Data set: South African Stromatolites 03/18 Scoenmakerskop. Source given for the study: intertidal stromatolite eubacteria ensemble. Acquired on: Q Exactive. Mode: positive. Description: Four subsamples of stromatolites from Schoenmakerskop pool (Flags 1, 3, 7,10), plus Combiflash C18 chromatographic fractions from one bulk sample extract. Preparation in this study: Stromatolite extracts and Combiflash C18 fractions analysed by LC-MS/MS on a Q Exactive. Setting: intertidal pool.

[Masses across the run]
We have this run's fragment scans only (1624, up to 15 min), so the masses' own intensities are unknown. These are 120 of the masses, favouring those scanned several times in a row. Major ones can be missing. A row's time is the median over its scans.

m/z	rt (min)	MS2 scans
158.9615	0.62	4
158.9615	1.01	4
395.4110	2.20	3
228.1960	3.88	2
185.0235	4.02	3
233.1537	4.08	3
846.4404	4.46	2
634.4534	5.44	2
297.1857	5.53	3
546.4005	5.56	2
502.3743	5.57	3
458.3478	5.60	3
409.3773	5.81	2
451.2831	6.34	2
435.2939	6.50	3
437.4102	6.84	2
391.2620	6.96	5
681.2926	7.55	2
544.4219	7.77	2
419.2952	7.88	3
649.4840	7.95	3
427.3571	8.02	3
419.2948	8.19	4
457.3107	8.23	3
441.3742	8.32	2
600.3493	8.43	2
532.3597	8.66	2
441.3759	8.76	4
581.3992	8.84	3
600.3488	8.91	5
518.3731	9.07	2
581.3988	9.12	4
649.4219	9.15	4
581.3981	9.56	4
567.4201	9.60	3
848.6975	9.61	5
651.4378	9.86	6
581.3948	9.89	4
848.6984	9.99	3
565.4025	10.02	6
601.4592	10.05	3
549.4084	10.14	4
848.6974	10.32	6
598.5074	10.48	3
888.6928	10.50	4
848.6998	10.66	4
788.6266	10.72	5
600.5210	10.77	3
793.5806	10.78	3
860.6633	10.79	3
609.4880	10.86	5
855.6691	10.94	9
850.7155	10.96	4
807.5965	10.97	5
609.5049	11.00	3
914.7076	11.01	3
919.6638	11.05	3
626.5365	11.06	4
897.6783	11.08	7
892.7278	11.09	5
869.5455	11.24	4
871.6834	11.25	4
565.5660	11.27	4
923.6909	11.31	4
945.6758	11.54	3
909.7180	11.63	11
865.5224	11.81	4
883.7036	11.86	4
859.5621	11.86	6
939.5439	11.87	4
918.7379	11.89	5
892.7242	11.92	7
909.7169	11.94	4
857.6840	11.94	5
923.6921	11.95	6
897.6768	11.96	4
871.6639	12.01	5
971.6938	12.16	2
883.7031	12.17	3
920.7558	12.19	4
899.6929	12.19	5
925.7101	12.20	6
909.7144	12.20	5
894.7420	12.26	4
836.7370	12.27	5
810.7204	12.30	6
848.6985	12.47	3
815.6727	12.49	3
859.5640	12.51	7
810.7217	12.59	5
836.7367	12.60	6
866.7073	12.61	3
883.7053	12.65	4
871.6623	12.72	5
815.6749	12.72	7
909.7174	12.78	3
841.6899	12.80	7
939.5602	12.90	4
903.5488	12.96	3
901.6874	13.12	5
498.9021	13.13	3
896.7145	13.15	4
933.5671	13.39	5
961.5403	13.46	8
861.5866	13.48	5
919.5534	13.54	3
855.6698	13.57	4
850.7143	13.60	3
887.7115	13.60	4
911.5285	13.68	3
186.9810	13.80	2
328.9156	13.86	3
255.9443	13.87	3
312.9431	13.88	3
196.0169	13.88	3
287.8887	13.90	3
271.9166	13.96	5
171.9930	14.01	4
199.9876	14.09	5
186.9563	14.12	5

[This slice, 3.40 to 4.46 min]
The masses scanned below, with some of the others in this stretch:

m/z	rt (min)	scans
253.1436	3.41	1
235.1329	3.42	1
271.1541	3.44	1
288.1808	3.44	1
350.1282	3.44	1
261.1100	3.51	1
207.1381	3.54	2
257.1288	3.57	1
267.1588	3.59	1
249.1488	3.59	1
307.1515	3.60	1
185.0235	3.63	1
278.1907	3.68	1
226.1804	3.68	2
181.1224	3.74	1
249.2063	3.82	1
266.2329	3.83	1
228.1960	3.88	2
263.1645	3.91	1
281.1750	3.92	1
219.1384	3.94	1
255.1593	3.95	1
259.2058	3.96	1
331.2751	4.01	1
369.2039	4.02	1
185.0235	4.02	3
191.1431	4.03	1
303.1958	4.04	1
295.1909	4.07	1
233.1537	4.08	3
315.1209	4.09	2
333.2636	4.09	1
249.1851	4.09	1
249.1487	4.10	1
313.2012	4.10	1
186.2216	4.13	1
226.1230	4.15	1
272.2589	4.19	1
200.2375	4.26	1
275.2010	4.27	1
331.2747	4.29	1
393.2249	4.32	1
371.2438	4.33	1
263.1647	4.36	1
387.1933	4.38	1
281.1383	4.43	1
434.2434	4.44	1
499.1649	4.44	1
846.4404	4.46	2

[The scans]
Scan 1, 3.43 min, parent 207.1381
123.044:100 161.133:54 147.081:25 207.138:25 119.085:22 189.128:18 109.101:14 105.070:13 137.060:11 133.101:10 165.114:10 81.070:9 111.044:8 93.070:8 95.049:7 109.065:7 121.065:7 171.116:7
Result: Peaks explained: 161.133 C12H17+, 147.081 C10H11O+, 123.044 C7H7O2+. The ion is C13H19O2+.

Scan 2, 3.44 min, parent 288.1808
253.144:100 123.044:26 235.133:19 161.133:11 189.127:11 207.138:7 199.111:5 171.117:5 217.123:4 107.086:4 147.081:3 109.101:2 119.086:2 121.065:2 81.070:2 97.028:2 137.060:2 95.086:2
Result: Assigned product ions: 253.144 C14H21O4+, 123.044 C7H7O2+. The ion is C14H26NO5+.

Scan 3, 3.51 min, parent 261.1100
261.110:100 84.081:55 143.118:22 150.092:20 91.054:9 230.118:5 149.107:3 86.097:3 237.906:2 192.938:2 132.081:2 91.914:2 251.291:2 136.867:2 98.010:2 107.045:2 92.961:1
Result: Small ions: 150.092 C9H12NO+, 149.107 C9H13N2+, 143.118 C7H15N2O+, 91.054 C7H7+, 84.081 C5H10N+. Often a marker: 91.054 (benzyl or tropylium), 84.081 (lysine or pipecolate immonium); isomers are possible.

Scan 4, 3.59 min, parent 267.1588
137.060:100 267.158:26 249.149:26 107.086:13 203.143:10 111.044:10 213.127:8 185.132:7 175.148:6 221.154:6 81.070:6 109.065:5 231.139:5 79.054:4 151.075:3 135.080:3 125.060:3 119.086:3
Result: Fragment formulas: 249.149 C15H21O3+, 137.060 C8H9O2+, 107.086 C8H11+. The ion is C15H23O4+.

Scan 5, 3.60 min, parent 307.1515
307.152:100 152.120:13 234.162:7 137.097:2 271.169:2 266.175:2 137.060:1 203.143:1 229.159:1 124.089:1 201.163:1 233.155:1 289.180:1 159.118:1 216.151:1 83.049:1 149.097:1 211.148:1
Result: Small ions: 137.097 C9H13O+, 83.049 C5H7O+.

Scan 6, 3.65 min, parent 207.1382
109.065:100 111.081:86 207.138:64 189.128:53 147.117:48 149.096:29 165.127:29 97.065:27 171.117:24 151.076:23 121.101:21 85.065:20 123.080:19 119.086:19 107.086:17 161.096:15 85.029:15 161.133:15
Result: Peaks explained: 189.128 C13H17O+, 111.081 C7H11O+, 109.065 C7H9O+. The ion is C13H19O2+.
Chance of each structure for C13H18O2 [M+H]+: 4-Oxo-b-ionone, CC(=O)C=CC1=C(C)C(=O)CCC1(C)C 0.06; CC1=CCC2(O1)C(C)=CC(=O)CC2(C)C 0.04; 3,5,5-trimethyl-4-[(E)-3-oxobut-1-enyl]cyclohex-3-en-1-one, CC(=O)C=CC1=C(C)CC(=O)CC1(C)C 0.04; something else 0.86

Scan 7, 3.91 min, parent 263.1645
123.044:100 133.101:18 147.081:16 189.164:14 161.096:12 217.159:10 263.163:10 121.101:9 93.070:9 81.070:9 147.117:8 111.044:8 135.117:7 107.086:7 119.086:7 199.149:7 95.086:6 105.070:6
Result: Assigned product ions: 189.164 C14H21+, 147.081 C10H11O+, 133.101 C10H13+, 123.044 C7H7O2+. The ion is C16H23O3+.

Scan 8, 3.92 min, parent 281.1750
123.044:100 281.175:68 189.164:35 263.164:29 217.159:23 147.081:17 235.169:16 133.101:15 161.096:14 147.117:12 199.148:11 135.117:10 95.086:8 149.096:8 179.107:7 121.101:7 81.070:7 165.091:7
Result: Assigned ions: 263.164 C16H23O3+, 217.159 C15H21O+, 189.164 C14H21+, 123.044 C7H7O2+. The ion is C16H25O4+.

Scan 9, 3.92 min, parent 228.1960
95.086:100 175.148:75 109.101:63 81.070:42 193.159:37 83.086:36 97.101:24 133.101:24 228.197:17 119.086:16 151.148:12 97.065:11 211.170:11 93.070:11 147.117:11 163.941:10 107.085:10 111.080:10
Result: Peaks explained: 193.159 C13H21O+, 175.148 C13H19+, 109.101 C8H13+, 95.086 C7H11+, 83.086 C6H11+, 81.070 C6H9+. The ion is C13H26NO2+. Likely class: Fatty Acyls.

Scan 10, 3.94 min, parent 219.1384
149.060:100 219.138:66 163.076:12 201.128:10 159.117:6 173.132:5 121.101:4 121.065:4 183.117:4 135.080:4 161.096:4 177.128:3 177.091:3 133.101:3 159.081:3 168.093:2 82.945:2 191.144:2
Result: Fragments: 201.128 C14H17O+, 173.132 C13H17+, 163.076 C10H11O2+, 159.117 C12H15+, 149.060 C9H9O2+, 121.101 C9H13+. The ion is C14H19O2+.

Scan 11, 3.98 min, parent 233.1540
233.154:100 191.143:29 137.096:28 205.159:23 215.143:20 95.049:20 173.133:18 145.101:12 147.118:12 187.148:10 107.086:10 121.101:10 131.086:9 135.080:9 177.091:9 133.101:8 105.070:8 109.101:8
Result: Assigned ions: 215.143 C15H19O+, 205.159 C14H21O+, 191.143 C13H19O+, 173.133 C13H17+, 137.096 C9H13O+, 95.049 C6H7O+. The ion is C15H21O2+.

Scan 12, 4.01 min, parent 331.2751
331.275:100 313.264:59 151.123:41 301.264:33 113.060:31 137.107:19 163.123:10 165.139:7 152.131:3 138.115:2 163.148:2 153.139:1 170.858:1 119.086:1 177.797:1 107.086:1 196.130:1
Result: Tentative composition C21H35N2O+.
Chance of each structure for C21H34N2O [M+H]+: CCCCCCN1CCc2c(C)cc(C)c(NC(=O)C(C)(C)C)c21 0.08; CC(=NN)C1CCC2C3CC=C4CC(O)CCC4(C)C3CCC12C 0.06; something else 0.86

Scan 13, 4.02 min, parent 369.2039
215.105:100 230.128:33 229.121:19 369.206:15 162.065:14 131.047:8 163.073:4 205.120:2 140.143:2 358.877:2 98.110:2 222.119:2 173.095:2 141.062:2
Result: No confident match or formula.

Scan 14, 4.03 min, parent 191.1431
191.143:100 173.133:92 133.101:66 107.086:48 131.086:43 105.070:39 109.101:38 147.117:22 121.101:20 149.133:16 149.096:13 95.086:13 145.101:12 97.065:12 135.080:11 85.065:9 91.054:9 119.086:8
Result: Fragments: 173.133 C13H17+, 133.101 C10H13+, 107.086 C8H11+. The ion is C13H19O+.

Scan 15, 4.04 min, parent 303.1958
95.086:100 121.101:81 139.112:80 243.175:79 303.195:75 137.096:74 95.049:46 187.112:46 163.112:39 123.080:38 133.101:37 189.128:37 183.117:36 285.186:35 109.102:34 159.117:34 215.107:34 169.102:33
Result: The ion is C19H27O3+.

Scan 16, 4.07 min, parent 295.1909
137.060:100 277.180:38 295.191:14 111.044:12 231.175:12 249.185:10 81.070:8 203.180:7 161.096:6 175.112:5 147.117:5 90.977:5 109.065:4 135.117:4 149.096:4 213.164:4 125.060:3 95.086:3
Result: Assigned product ions: 277.180 C17H25O3+, 249.185 C16H25O2+, 231.175 C16H23O+, 137.060 C8H9O2+, 111.044 C6H7O2+, 81.070 C6H9+. The ion is C17H27O4+.

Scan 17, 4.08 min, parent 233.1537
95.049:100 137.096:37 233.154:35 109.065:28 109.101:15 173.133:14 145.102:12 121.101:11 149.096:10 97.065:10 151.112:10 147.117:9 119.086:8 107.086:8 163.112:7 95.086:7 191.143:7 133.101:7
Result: Fragment formulas: 137.096 C9H13O+, 109.065 C7H9O+, 95.049 C6H7O+. The ion is C15H21O2+.

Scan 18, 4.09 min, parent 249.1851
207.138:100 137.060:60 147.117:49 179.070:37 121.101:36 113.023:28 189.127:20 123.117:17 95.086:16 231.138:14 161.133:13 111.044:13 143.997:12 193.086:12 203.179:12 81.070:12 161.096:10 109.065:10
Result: Assigned product ions: 207.138 C13H19O2+, 147.117 C11H15+, 137.060 C8H9O2+. The ion is C16H25O2+.

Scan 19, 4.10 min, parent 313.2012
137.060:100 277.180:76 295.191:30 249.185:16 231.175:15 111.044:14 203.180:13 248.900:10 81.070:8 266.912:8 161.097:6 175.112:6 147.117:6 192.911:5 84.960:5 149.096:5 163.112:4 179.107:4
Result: Assigned product ions: 295.191 C17H27O4+, 277.180 C17H25O3+, 249.185 C16H25O2+, 231.175 C16H23O+, 137.060 C8H9O2+, 111.044 C6H7O2+. The ion is C17H29O5+.

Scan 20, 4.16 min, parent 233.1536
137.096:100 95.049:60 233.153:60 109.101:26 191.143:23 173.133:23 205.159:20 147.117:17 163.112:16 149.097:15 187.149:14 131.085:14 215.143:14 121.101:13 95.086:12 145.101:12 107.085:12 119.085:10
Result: Fragments: 137.096 C9H13O+, 95.049 C6H7O+. The ion is C15H21O2+.

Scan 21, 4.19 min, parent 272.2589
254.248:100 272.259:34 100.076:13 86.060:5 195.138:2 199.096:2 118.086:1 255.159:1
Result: Peaks explained: 254.248 C16H32NO+, 100.076 C5H10NO+, 86.060 C4H8NO+. C16H34NO2+; most likely C16H33NO2 as [M+H]+. No structure assigned.
Chance of each structure for C16H33NO2 [M+H]+: CCCCCCCCCCCCN1CCOC(O)C1 (in silico) 0.11; something else 0.89

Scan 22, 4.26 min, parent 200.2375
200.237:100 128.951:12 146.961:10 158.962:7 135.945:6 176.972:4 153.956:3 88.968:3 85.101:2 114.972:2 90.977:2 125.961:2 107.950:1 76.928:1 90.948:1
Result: Tentative composition C13H30N+. This spectrum alone may not be enough to confirm it.

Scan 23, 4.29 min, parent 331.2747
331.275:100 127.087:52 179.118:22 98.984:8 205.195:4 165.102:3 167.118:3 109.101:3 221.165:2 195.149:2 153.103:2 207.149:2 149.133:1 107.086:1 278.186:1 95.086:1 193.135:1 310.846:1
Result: Peaks explained: 205.195 C15H25+, 179.118 C10H15N2O+, 167.118 C9H15N2O+, 165.102 C9H13N2O+, 127.087 C6H11N2O+, 109.101 C8H13+. Tentative composition C21H35N2O+.

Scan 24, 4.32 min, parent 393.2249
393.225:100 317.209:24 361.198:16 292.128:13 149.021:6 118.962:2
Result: Mass differences fit CH4O to 361.198. Tentative composition C20H34NaO6+.

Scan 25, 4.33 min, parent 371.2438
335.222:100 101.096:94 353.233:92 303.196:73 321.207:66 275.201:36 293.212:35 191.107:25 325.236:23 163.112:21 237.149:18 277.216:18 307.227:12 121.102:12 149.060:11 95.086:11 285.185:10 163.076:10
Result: Peaks explained: 353.233 C20H33O5+, 335.222 C20H31O4+, 101.096 C6H13O+. C20H35O6+; most likely C20H34O6 as [M+H]+. No structure assigned.

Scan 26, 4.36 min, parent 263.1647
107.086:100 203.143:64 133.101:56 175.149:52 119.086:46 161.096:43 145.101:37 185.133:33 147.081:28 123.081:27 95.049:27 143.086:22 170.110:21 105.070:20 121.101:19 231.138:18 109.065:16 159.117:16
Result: The ion is C16H23O3+.

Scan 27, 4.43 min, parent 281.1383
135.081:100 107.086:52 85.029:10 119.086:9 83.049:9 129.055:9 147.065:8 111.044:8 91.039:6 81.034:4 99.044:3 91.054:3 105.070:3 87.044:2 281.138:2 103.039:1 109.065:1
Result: The ion is C15H21O5+.
Chance of each structure for C15H22O6 [M+H-H2O]+: Cc1ccc(C2OC(CO)C(O)C(C(O)CO)O2)cc1C 0.09; Cc1ccc(C2OCC(O)C(C(O)C(O)CO)O2)c(C)c1 0.05; something else 0.86

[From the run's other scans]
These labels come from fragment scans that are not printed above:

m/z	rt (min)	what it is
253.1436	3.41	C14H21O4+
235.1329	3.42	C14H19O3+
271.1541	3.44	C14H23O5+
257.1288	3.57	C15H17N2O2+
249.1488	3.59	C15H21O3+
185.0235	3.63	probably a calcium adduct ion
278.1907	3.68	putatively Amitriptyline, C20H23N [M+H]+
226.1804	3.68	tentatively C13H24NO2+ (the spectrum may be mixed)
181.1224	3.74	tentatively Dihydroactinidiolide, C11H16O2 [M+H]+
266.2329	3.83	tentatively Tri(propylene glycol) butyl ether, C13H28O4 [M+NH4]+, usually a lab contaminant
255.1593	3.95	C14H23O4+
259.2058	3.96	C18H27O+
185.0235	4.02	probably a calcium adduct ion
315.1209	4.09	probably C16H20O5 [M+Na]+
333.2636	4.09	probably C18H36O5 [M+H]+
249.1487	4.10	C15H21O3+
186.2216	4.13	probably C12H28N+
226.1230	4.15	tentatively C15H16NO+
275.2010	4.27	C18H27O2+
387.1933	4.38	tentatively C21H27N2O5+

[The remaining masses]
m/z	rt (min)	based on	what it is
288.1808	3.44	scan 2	C14H26NO5+
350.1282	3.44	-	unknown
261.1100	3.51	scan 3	unknown
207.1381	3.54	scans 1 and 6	C13H19O2+
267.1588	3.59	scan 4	C15H23O4+
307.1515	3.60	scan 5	unknown
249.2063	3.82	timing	probably [M+H]+ of the molecule that gives 266.2329 (tentatively Tri(propylene glycol) butyl ether), usually a lab contaminant
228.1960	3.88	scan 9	C13H26NO2+
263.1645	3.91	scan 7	C16H23O3+
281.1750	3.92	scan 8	C16H25O4+
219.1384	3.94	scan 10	C14H19O2+
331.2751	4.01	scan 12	tentatively C21H35N2O+
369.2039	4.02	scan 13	unknown
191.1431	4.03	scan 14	C13H19O+
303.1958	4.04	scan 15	C19H27O3+
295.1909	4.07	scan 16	C17H27O4+
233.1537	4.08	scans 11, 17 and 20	C15H21O2+
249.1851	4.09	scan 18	C16H25O2+
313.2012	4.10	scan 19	C17H29O5+
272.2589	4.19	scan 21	probably C16H33NO2 [M+H]+
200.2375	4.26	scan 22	tentatively C13H30N+
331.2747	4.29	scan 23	tentatively C21H35N2O+
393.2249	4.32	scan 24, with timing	probably [M+Na]+ of the molecule that gives 371.2438 (C20H34O6)
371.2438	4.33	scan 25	probably C20H34O6 [M+H]+
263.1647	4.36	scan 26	C16H23O3+
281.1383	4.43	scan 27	C15H21O5+
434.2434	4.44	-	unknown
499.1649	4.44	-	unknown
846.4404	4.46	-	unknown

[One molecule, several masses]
- At 3.83 min, 2 masses probably come from one molecule, tentatively Tri(propylene glycol) butyl ether (C13H28O4), usually a lab contaminant: 266.2329 [M+NH4]+ and 249.2063 [M+H]+.
- At 4.33 min, 2 masses probably come from one molecule, C20H34O6: 371.2438 [M+H]+ and 393.2249 [M+Na]+.